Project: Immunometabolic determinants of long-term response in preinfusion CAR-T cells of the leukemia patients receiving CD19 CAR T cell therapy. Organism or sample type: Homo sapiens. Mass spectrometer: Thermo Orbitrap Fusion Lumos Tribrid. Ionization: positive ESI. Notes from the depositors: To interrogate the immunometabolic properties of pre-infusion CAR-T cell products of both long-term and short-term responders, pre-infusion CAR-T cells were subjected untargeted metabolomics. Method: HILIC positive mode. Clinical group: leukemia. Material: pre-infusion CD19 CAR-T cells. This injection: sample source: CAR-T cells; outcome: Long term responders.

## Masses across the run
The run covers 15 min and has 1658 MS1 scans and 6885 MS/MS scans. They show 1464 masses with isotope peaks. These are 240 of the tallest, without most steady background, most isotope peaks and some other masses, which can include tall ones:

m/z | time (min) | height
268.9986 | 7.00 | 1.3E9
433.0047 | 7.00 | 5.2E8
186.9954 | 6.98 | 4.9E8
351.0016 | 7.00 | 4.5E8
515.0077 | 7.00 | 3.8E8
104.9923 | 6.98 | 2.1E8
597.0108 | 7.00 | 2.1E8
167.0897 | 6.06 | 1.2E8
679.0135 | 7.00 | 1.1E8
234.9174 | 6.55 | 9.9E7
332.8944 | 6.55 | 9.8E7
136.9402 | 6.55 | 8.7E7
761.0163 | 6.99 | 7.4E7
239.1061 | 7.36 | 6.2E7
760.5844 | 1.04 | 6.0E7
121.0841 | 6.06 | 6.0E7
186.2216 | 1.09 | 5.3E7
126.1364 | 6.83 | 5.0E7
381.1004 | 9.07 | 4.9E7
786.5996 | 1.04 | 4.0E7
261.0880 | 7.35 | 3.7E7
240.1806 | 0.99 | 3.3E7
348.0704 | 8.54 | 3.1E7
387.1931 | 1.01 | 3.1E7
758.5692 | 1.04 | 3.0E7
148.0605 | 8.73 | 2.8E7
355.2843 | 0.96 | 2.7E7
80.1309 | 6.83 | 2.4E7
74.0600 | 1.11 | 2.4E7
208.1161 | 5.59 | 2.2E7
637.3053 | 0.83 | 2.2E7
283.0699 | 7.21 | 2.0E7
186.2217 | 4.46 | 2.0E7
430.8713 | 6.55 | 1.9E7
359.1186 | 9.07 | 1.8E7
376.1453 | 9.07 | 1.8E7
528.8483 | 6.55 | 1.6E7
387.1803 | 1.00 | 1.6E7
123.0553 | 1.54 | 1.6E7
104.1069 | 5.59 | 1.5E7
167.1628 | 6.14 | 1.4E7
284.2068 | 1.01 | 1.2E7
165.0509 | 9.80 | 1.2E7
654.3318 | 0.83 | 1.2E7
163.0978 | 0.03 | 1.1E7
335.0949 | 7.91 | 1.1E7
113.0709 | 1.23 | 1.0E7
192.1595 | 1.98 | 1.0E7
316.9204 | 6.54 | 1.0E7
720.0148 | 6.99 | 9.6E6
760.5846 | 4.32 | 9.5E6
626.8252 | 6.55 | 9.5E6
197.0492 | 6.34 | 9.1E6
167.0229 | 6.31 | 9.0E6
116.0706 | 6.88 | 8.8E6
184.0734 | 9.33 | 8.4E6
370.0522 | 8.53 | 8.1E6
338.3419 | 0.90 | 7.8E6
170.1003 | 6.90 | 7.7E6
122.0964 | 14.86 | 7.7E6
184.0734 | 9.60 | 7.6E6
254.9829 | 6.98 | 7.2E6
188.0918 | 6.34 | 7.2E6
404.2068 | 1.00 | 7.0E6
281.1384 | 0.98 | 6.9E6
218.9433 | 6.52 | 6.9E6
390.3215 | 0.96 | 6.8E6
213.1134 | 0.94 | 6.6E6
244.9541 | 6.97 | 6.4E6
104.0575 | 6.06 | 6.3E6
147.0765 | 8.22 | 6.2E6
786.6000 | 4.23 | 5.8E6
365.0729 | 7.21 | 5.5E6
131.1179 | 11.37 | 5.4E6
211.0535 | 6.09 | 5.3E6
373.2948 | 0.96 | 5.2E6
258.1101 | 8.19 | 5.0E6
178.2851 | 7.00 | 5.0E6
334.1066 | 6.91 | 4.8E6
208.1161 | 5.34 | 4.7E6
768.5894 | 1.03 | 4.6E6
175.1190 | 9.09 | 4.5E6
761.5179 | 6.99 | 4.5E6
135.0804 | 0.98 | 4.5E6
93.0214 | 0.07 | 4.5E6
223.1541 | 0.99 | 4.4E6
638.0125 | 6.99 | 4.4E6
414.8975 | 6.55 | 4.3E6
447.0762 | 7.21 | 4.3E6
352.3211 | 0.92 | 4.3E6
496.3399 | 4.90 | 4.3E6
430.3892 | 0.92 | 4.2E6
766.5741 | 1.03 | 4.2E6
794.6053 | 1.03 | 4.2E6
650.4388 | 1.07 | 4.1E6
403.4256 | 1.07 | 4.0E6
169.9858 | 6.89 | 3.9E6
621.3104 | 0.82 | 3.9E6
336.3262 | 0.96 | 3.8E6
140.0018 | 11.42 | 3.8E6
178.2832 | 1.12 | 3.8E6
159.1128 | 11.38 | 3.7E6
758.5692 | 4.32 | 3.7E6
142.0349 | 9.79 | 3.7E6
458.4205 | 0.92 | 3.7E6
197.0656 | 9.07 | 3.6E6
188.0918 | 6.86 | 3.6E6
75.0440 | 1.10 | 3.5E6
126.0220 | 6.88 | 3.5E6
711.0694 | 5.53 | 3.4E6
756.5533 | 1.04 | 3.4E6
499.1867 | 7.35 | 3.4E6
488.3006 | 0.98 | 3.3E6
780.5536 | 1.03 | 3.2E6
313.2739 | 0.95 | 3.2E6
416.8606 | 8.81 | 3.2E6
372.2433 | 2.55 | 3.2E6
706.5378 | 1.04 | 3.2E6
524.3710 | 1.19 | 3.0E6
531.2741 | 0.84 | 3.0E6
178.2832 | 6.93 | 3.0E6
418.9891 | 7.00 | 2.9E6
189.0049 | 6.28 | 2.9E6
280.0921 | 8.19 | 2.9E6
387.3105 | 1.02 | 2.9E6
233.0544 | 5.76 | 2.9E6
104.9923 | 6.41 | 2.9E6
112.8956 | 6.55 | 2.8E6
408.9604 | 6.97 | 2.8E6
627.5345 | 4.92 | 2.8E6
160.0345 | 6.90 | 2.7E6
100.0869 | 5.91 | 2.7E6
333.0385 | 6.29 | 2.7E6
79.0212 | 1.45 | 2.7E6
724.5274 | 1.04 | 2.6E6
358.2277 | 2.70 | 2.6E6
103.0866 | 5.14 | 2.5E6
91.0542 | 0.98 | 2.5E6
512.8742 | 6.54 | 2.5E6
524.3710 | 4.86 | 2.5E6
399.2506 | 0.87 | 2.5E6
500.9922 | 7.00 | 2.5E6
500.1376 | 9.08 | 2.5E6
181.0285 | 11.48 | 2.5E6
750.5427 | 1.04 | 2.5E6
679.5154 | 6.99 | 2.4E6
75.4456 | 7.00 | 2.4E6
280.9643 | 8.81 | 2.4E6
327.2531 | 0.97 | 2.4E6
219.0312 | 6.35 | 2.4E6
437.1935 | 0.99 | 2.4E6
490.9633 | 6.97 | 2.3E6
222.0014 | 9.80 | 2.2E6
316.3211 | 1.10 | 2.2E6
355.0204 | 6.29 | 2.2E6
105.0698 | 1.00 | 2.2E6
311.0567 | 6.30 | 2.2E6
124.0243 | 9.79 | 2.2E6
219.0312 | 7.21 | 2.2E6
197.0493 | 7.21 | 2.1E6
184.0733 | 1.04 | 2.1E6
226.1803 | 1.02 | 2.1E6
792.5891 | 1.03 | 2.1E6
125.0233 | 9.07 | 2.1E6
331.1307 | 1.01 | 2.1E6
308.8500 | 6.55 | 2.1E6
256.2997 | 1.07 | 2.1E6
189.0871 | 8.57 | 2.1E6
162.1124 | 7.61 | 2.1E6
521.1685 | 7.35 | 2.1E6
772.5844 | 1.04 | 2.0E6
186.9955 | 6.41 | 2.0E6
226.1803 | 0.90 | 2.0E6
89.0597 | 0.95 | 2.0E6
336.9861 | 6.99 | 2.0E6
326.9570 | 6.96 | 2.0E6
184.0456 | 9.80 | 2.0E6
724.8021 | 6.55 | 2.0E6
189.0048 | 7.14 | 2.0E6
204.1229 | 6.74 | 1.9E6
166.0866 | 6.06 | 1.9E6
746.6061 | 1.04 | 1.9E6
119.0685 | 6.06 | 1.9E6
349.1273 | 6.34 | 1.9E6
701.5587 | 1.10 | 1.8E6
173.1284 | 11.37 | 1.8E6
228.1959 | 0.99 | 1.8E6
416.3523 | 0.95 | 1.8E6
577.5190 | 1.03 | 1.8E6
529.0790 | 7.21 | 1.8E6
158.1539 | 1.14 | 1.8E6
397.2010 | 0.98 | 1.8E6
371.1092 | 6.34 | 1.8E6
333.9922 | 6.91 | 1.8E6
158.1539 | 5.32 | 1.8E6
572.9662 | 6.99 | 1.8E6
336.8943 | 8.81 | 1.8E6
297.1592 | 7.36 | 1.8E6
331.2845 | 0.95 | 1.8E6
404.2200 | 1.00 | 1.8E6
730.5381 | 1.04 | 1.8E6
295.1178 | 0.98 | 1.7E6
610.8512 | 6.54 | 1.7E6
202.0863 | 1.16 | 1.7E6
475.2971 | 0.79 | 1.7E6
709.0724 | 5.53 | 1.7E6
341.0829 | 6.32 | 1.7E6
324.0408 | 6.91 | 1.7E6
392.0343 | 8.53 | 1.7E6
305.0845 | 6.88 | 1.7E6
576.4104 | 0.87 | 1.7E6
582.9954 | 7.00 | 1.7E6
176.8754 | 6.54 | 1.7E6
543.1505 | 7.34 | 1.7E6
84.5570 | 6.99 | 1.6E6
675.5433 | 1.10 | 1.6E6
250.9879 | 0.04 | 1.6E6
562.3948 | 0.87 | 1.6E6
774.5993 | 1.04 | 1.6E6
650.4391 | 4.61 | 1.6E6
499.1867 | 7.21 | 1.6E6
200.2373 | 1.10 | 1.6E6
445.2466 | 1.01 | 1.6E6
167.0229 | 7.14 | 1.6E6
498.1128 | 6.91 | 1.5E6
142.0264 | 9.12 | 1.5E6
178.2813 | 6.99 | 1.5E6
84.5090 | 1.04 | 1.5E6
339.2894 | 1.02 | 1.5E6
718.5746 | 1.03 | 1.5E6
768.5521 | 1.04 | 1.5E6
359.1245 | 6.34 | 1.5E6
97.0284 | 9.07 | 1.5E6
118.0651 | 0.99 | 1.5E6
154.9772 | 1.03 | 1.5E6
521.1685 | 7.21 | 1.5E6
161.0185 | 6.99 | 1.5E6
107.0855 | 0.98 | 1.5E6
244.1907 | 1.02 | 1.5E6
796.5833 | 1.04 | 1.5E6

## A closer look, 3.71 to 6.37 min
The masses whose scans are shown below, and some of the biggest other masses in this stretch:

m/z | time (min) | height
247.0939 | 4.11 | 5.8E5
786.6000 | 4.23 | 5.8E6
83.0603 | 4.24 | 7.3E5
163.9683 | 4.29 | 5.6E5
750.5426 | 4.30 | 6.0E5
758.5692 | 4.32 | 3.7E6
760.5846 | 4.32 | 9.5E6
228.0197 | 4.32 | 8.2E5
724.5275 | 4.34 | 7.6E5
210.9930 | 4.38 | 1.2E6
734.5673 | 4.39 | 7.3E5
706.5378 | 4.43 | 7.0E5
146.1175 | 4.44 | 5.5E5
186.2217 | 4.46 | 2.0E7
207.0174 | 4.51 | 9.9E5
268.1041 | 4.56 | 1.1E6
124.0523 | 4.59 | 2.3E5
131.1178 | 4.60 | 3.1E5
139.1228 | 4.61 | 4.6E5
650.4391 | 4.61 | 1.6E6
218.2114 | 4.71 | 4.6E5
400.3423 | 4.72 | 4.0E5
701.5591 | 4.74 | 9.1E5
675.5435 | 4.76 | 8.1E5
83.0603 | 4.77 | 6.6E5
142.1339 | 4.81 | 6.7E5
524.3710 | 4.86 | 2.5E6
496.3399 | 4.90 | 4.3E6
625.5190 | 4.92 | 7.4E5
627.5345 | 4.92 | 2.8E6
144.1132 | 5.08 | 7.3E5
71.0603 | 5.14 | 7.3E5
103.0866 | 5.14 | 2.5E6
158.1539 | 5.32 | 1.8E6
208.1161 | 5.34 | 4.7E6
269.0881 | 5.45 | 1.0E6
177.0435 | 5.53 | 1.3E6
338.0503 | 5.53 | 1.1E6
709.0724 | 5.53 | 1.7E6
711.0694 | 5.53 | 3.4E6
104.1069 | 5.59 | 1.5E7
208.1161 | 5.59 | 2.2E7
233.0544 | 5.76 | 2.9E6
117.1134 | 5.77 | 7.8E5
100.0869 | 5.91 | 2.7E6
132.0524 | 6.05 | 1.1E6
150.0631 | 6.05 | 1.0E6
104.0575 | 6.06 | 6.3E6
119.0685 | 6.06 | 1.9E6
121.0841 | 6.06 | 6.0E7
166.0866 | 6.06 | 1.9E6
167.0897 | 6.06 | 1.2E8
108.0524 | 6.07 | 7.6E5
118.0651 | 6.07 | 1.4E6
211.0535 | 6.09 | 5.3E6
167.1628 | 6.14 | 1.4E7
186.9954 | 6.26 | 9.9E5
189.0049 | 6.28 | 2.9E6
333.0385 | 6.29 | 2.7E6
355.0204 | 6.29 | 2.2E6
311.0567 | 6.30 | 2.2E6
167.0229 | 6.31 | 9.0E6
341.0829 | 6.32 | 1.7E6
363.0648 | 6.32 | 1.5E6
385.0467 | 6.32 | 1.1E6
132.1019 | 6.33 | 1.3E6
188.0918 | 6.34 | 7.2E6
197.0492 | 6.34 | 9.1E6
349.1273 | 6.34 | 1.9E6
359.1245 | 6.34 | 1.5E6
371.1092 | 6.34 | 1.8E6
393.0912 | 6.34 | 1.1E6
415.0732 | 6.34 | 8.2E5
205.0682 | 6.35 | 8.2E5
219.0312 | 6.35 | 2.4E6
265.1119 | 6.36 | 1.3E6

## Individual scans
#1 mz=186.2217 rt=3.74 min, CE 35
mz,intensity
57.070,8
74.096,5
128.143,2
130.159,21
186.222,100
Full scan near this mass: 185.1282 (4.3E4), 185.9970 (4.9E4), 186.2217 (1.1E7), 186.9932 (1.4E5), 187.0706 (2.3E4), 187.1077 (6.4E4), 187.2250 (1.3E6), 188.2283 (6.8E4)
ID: [M+H]+ of Tributylamine (C12H27N); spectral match. CCCCN(CCCC)CCCC.
Fragment ions:
- 186.222: precursor
- 130.159: C8H20N+ (piece *N(CCCC)CCCC)
- 128.143: C8H18N+ (piece *N(CCCC)CCCC)
- 74.096: C4H12N+ (C8H16 lost)
- 57.070: C4H9+ (piece *CCCC)

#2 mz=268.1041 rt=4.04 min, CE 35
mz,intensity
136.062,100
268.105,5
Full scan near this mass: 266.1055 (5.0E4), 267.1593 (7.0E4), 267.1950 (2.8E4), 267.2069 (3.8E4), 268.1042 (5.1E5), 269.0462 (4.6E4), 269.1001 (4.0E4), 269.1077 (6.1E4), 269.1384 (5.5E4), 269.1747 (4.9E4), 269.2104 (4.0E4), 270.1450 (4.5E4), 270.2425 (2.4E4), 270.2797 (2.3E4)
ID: The ion is C10H14N5O4+. Confidence 0.98.
Fragment ions:
- 268.105: precursor
- 136.062: C5H6N5+ (C5H8O4 lost)
Possible structures for C10H13N5O4 [M+H]+ (probability):
- 2-(hydroxymethyl)-5-(2-imino-1H-purin-9-yl)oxolane-3,4-diol, N=c1nc2c(c[nH]1)ncn2C1OC(CO)C(O)C1O, p=0.15
- Adenosine, Nc1ncnc2c1ncn2C1OC(CO)C(O)C1O, p=0.09
- 2-(6-aminopurin-9-yl)-5-methoxyoxolane-3,4-diol, COC1OC(n2cnc3c(N)ncnc32)C(O)C1O, p=0.08
- none of these, p=0.68

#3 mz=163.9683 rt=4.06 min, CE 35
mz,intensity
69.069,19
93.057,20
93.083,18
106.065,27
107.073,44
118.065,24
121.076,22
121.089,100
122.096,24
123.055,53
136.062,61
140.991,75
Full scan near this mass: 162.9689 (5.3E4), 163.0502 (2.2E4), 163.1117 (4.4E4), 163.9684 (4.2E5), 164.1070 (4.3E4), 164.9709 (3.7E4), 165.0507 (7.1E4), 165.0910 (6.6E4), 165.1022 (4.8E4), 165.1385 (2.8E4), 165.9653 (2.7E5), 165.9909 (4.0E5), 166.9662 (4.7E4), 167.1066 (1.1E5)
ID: Not annotated.

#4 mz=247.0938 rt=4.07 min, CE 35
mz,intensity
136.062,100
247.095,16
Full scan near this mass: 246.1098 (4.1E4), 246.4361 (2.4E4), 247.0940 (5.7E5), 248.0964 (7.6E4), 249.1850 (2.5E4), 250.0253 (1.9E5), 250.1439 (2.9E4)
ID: Ion formula probably C10H11N6O2+. Confidence 0.54.
Fragment ions:
- 247.095: precursor
- 136.062: C5H6N5+ (C5H5NO2 lost)

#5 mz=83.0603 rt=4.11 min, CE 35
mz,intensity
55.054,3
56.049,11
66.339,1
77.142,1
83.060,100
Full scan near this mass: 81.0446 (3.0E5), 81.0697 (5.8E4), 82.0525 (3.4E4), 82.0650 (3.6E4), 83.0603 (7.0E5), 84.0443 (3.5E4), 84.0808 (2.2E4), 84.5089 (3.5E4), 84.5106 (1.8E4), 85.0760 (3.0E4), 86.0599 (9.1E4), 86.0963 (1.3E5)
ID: The ion is C4H7N2+. Possibly formed in the source. Confidence 1.00.
Fragment ions:
- 83.060: precursor
- 56.049: C3H6N+ (HCN lost)

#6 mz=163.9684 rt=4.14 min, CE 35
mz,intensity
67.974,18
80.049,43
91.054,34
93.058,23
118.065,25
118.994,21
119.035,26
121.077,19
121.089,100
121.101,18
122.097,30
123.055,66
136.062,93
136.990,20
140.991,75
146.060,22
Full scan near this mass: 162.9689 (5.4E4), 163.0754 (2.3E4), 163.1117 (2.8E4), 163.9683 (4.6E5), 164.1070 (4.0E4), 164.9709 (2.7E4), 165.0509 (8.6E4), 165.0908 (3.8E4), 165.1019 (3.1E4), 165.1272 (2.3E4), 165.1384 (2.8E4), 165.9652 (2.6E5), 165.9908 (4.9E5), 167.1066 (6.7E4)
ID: No annotation.

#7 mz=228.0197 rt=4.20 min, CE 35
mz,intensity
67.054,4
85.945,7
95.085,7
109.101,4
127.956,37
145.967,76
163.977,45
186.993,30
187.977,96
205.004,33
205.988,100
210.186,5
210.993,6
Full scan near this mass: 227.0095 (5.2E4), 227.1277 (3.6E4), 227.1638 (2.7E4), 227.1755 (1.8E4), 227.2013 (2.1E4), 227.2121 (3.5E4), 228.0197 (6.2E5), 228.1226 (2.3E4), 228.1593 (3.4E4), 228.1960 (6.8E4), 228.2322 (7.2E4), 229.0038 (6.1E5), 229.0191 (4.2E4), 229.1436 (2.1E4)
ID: Likely inorganic or metal-containing ion. Confidence 0.80.

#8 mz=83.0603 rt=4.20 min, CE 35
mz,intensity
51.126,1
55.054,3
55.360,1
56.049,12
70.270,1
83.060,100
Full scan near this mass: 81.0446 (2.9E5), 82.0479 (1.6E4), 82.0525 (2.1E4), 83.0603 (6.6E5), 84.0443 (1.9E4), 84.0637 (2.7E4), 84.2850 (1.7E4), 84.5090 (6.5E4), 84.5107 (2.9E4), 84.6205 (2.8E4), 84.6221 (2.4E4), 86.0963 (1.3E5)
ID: The ion is C4H7N2+. Possibly formed in the source. Confidence 1.00.
Fragment ions:
- 83.060: precursor
- 56.049: C3H6N+ (HCN lost)

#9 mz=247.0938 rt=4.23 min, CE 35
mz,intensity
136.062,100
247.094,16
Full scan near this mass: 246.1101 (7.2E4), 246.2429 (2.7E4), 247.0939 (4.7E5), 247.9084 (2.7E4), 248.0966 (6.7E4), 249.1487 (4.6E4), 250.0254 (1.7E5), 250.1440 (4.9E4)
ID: Ion formula probably C10H11N6O2+. Confidence 0.65.
Fragment ions:
- 247.094: precursor
- 136.062: C5H6N5+ (C5H5NO2 lost)

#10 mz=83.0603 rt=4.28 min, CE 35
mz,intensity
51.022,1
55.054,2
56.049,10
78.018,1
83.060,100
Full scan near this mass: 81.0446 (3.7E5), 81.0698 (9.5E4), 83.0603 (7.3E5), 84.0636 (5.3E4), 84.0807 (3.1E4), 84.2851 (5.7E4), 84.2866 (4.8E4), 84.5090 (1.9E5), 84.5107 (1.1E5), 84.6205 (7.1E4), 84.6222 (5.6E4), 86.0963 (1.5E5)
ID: The ion is C4H7N2+. Possibly formed in the source. Confidence 1.00.
Fragment ions:
- 83.060: precursor
- 56.049: C3H6N+ (HCN lost)

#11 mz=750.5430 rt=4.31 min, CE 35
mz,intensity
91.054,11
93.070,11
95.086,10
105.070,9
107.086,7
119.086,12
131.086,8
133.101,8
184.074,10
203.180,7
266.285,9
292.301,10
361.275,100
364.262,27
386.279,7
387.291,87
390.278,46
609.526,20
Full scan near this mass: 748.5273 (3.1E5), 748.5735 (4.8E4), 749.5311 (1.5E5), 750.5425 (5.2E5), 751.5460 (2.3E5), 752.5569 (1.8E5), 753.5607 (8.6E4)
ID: The ion is C43H77NO7P+. Confidence 1.00. Likely class: Glycerophospholipids.
Fragment ions:
- 609.526: C41H69O3+ (C2H8NO4P lost)
- 390.278: C27H36NO+
- 387.291: C25H39O3+
- 364.262: C18H39NO4P+
- 266.285: C18H36N+
- 203.180: C15H23+
- 184.074: C5H15NO4P+
- 133.101: C10H13+
- 131.086: C10H11+
- 119.086: C9H11+
- 107.086: C8H11+
- 105.070: C8H9+
- 95.086: C7H11+
- 93.070: C7H9+
- 91.054: C7H7+

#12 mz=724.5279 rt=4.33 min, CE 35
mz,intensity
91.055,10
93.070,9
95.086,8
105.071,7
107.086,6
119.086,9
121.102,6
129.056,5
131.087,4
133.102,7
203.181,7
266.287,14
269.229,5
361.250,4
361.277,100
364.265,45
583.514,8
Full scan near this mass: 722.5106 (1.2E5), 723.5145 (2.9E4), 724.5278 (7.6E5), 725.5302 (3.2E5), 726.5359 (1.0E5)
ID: [M+H]+ of PE O-36:5, C41H74NO7P. Confidence 0.97.
Fragment ions:
- 364.265: C25H34NO+
- 361.277: C26H35N+•
- 361.250: C19H38O4P+
- 133.102: C10H13+
- 129.056: C6H9O3+
- 121.102: C9H13+
- 119.086: C9H11+
- 107.086: C8H11+
- 105.071: C8H9+
- 95.086: C7H11+
- 93.070: C7H9+
- 91.055: C7H7+

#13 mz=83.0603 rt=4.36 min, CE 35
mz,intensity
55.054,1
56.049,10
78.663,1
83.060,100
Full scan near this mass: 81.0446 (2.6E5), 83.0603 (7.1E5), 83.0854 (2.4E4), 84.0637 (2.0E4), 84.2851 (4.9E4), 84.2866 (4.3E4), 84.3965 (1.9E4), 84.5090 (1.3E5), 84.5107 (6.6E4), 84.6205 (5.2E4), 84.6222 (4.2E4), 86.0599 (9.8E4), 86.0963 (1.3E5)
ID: The ion is C4H7N2+. Confidence 1.00. Likely class: Azoles. Possibly formed in the source.
Fragment ions:
- 83.060: precursor
- 56.049: C3H6N+ (HCN lost)

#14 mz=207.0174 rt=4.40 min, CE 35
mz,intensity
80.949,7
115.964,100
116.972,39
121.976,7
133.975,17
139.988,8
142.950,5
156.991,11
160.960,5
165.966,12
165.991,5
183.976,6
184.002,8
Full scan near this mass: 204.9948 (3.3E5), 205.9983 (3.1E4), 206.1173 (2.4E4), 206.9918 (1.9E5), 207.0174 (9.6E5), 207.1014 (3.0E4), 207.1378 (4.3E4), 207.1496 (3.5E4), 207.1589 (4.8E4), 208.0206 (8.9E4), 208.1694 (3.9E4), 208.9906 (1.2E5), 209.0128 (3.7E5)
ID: Likely inorganic or metal-containing ion. Confidence 0.80.

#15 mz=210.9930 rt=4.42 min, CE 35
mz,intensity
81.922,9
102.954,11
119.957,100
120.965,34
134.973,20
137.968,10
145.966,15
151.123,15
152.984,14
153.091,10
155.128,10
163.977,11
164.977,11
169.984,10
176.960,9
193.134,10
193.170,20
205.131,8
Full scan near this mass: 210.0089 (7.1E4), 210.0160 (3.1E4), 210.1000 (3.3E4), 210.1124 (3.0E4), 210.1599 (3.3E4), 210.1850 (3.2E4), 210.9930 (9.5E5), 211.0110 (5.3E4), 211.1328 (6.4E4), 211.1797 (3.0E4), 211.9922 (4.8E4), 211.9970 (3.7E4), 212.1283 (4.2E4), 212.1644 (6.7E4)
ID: Likely inorganic or metal-containing ion. Confidence 0.80.

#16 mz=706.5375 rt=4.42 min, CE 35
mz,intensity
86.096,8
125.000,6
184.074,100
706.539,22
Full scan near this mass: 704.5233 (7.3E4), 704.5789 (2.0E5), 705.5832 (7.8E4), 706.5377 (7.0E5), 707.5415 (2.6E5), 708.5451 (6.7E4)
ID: C38H77NO8P+; most likely C38H76NO8P as [M+H]+. No structure assigned. Confidence 0.96. Likely class: Glycerophospholipids.
Fragment ions:
- 706.539: precursor
- 184.074: C5H15NO4P+
- 125.000: C2H6O4P+
- 86.096: C5H12N+

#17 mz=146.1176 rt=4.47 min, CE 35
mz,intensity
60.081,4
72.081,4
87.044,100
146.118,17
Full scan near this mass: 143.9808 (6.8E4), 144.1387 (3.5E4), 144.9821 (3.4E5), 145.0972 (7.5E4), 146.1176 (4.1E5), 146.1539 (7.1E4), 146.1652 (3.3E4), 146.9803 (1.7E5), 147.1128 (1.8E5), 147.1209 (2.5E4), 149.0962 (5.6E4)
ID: The ion is C7H16NO2+. Confidence 1.00.
Fragment ions:
- 146.118: precursor
- 87.044: C4H7O2+ (C3H9N lost)
- 72.081: C4H10N+ (C3H6O2 lost)
- 60.081: C3H10N+ (C4H6O2 lost)

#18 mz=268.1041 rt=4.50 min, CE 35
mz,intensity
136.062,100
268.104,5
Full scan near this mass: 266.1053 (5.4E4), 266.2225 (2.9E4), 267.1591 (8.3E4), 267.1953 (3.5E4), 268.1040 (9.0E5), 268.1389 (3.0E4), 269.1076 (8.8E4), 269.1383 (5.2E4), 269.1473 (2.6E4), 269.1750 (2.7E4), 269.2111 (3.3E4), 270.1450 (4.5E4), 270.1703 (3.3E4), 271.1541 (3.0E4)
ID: The ion is C10H14N5O4+. A better scan would help confirm this. Confidence 0.96.
Fragment ions:
- 268.104: precursor
- 136.062: C5H6N5+ (C5H8O4 lost)
Possible structures for C10H13N5O4 [M+H]+ (probability):
- 2-(hydroxymethyl)-5-(2-imino-1H-purin-9-yl)oxolane-3,4-diol, N=c1nc2c(c[nH]1)ncn2C1OC(CO)C(O)C1O, p=0.11
- Adenosine, Nc1ncnc2c1ncn2C1OC(CO)C(O)C1O, p=0.07
- 2-(6-aminopurin-9-yl)-5-methoxyoxolane-3,4-diol, COC1OC(n2cnc3c(N)ncnc32)C(O)C1O, p=0.06
- none of these, p=0.76

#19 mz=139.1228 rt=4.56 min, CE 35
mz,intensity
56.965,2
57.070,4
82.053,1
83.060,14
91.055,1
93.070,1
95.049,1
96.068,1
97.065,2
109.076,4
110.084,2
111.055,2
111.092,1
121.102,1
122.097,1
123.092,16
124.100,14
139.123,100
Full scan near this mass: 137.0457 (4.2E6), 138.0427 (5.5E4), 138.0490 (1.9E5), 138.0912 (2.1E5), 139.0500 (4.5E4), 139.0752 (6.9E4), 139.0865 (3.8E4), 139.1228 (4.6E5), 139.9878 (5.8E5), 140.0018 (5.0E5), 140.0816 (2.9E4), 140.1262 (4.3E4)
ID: The ion is C8H15N2+. Confidence 0.99.
Fragment ions:
- 139.123: precursor
- 123.092: C7H11N2+ (CH4 lost)
- 122.097: C8H12N+ (NH3 lost)
- 111.092: C6H11N2+ (C2H4 lost)
- 109.076: C6H9N2+ (C2H6 lost)
- 93.070: C7H9+ (CH6N2 lost)
- 83.060: C4H7N2+ (C4H8 lost)
- 57.070: C4H9+ (C4H6N2 lost)

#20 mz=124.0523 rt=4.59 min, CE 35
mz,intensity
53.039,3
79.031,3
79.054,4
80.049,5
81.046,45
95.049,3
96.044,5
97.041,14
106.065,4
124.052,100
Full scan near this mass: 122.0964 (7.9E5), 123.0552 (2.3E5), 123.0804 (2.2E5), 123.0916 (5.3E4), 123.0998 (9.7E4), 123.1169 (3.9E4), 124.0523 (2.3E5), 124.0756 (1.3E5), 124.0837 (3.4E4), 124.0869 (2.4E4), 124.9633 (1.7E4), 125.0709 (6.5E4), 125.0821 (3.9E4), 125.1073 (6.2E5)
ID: Precursor loses HCN to 97.041, HNCO to 81.046. By mass alone: 96.044 C5H6NO+, 95.049 C6H7O+, 80.049 C5H6N+, 79.054 C6H7+, 53.039 C4H5+.

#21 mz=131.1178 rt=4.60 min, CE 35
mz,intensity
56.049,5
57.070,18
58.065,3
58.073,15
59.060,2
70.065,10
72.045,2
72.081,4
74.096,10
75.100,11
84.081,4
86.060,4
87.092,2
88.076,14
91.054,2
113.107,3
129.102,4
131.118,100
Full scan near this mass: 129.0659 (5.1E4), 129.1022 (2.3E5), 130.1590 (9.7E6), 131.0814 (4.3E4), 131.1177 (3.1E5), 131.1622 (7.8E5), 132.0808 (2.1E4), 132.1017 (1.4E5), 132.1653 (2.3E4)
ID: The ion is C6H15N2O+. Possibly formed in the source. Confidence 1.00.
Fragment ions:
- 131.118: precursor
- 113.107: C6H13N2+ (H2O lost)
- 88.076: C4H10NO+ (C2H5N lost)
- 87.092: C4H11N2+ (C2H4O lost)
- 86.060: C4H8NO+ (C2H7N lost)
- 84.081: C5H10N+ (CH5NO lost)
- 74.096: C4H12N+ (C2H3NO lost)
- 72.081: C4H10N+ (C2H5NO lost)
- 72.045: C3H6NO+ (C3H9N lost)
- 70.065: C4H8N+ (C2H7NO lost)
- 59.060: C2H7N2+ (C4H8O lost)
- 58.065: C3H8N+ (C3H7NO lost)
- 57.070: C4H9+ (C2H6N2O lost)
- 56.049: C3H6N+ (C3H9NO lost)

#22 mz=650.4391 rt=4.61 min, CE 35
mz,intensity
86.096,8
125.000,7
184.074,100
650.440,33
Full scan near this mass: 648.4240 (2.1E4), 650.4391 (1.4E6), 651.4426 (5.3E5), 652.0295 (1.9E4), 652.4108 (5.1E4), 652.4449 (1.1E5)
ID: [M]+ of PC 25:1;O, C33H65NO9P. Confidence 0.98.
Fragment ions:
- 650.440: precursor
- 184.074: C5H15NO4P+
- 125.000: C2H6O4P+
- 86.096: C5H12N+

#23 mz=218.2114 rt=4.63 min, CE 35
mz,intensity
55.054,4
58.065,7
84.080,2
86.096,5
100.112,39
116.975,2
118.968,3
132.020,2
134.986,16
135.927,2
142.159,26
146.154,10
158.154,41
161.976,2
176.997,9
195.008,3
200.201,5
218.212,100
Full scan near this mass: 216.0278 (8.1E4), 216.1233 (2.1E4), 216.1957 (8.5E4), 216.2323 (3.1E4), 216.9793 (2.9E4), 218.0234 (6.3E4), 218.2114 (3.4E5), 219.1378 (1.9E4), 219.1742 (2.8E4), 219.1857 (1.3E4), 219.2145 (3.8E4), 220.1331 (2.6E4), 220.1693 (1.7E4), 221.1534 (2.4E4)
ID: The ion is C12H28NO2+. Confidence 0.96.
Fragment ions:
- 218.212: precursor
- 200.201: C12H26NO+ (H2O lost)
- 158.154: C9H20NO+ (C3H8O lost)
- 146.154: C8H20NO+ (C4H8O lost)
- 142.159: C9H20N+ (C3H8O2 lost)
- 100.112: C6H14N+ (C6H14O2 lost)
- 86.096: C5H12N+ (C7H16O2 lost)
- 84.080: C5H10N+
- 58.065: C3H8N+ (C9H20O2 lost)
- 55.054: C4H7+

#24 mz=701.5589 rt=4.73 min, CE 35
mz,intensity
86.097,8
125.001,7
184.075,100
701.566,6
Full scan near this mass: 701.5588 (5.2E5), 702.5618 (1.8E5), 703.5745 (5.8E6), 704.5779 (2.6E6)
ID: [M+H]+ of SM 34:2;O2, C39H77N2O6P. Confidence 0.97.
Fragment ions:
- 701.566: precursor
- 184.075: C12H10NO+
- 125.001: C2H6O4P+
- 86.097: C5H12N+

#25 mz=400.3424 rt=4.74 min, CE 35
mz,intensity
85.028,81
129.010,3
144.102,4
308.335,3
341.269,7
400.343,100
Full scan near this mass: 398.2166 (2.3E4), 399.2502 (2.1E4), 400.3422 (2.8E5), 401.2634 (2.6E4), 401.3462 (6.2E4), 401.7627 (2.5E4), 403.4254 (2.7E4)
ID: Fragments are those of a acylcarnitine. Mass fits CAR 16:0, C23H45NO4, as [M+H]+.
Fragment ions:
- 400.343: precursor
- 341.269: C20H37O4+ (C3H9N lost)
- 144.102: C7H14NO2+
- 85.028: C4H5O2+

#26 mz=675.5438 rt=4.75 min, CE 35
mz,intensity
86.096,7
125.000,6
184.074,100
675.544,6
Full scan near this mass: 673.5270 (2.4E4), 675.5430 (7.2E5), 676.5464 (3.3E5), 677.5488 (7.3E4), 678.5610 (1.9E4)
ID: C37H76N2O6P+; most likely C37H75N2O6P as [M+H]+. No structure assigned. Confidence 0.96.
Fragment ions:
- 675.544: precursor
- 184.074: C5H15NO4P+
- 125.000: C2H6O4P+
- 86.096: C5H12N+

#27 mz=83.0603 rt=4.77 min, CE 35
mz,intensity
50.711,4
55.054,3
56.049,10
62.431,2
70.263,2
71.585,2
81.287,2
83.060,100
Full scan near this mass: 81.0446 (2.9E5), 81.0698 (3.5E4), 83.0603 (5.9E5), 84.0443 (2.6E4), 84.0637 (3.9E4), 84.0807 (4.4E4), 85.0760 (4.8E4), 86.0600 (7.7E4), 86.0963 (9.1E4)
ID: C4H7N2+; most likely C4H6N2 as [M+H]+. No structure assigned.

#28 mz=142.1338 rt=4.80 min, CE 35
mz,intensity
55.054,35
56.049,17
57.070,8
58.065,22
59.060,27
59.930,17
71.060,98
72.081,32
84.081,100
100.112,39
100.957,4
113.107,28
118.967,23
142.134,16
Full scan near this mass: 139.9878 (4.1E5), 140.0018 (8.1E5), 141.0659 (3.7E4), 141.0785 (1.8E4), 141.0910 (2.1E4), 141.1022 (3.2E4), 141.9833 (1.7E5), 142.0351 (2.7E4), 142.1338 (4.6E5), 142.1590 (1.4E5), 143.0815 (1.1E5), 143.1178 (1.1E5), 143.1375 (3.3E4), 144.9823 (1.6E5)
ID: The ion is C7H16N3+. Confidence 1.00.
Fragment ions:
- 142.134: precursor
- 113.107: C6H13N2+ (CH3N lost)
- 100.112: C6H14N+ (CH2N2 lost)
- 84.081: C5H10N+ (C2H6N2 lost)
- 72.081: C4H10N+ (C3H6N2 lost)
- 71.060: C3H7N2+ (C4H9N lost)
- 59.060: C2H7N2+ (C5H9N lost)
- 58.065: C3H8N+ (C4H8N2 lost)
- 57.070: C4H9+ (C3H7N3 lost)
- 56.049: C3H6N+ (C4H10N2 lost)
- 55.054: C4H7+ (C3H9N3 lost)

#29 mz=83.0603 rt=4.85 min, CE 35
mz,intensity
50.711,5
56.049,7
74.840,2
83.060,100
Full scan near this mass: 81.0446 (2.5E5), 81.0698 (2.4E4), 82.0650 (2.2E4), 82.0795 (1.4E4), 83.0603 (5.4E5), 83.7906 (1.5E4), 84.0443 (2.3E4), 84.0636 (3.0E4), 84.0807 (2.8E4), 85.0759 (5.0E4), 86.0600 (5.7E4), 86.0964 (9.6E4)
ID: The ion is C4H7N2+. A better scan would help confirm this.

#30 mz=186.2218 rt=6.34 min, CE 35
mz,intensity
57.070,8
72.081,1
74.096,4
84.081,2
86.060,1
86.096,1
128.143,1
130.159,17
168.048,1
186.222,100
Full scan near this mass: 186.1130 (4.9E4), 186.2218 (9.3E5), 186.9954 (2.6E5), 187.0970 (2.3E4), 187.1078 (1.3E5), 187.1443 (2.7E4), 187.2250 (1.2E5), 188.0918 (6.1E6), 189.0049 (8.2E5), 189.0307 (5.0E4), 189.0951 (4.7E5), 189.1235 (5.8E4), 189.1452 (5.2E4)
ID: The ion is C12H28N+. Confidence 1.00. Likely class: Organonitrogen compounds.
Fragment ions:
- 186.222: precursor
- 130.159: C8H20N+ (C4H8 lost)
- 128.143: C8H18N+ (C4H10 lost)
- 86.096: C5H12N+ (C7H16 lost)
- 74.096: C4H12N+ (C8H16 lost)
- 72.081: C4H10N+ (C8H18 lost)
- 57.070: C4H9+ (C8H19N lost)

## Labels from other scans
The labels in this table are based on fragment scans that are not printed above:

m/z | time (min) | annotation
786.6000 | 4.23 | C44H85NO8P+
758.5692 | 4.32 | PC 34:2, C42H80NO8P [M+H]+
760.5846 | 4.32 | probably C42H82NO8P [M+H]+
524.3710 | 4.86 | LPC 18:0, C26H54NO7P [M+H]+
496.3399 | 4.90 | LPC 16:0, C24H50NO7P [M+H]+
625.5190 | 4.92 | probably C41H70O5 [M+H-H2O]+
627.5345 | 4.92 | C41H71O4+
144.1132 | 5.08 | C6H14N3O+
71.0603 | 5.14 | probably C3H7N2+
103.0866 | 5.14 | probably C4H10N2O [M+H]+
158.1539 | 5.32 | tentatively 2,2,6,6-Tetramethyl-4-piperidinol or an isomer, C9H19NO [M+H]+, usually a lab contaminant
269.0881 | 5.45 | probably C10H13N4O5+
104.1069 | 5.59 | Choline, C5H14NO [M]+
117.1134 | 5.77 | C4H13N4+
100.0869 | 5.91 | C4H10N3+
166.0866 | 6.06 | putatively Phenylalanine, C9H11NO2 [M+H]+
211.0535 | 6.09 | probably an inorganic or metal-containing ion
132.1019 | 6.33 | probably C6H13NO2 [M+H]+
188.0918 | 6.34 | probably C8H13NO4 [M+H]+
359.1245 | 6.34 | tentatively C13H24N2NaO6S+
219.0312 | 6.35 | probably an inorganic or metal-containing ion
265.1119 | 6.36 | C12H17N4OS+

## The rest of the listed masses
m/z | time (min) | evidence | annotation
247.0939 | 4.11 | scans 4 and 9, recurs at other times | tentatively C10H11N6O2+ (perhaps background, or a peak's tail)
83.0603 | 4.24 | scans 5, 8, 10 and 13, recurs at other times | C4H7N2+ (perhaps background, or a peak's tail)
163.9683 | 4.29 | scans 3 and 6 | unknown
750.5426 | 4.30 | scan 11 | C43H77NO7P+
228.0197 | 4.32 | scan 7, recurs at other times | probably an inorganic or metal-containing ion (perhaps background, or a peak's tail)
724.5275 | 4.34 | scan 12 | PE O-36:5, C41H74NO7P [M+H]+
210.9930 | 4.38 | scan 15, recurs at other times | probably an inorganic or metal-containing ion (perhaps background, or a peak's tail)
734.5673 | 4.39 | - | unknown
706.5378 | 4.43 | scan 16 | probably C38H76NO8P [M+H]+
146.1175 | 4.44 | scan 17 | C7H16NO2+
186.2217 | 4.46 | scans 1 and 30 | putatively Tributylamine, C12H27N [M+H]+, usually a lab contaminant
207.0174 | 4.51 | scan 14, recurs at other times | probably an inorganic or metal-containing ion (perhaps background, or a peak's tail)
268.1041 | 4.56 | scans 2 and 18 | C10H14N5O4+
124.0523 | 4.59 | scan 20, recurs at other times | unknown (perhaps background, or a peak's tail)
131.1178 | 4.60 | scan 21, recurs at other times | C6H15N2O+ (perhaps background, or a peak's tail)
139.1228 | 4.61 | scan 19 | C8H15N2+
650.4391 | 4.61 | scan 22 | PC 25:1;O, C33H65NO9P [M]+
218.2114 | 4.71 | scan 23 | C12H28NO2+
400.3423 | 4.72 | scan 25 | CAR 16:0, C23H45NO4 [M+H]+
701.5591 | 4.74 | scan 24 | SM 34:2;O2, C39H77N2O6P [M+H]+
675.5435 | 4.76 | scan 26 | probably C37H75N2O6P [M+H]+
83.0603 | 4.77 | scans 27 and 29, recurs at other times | probably C4H6N2 [M+H]+ (perhaps background, or a peak's tail)
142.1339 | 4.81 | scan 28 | C7H16N3+
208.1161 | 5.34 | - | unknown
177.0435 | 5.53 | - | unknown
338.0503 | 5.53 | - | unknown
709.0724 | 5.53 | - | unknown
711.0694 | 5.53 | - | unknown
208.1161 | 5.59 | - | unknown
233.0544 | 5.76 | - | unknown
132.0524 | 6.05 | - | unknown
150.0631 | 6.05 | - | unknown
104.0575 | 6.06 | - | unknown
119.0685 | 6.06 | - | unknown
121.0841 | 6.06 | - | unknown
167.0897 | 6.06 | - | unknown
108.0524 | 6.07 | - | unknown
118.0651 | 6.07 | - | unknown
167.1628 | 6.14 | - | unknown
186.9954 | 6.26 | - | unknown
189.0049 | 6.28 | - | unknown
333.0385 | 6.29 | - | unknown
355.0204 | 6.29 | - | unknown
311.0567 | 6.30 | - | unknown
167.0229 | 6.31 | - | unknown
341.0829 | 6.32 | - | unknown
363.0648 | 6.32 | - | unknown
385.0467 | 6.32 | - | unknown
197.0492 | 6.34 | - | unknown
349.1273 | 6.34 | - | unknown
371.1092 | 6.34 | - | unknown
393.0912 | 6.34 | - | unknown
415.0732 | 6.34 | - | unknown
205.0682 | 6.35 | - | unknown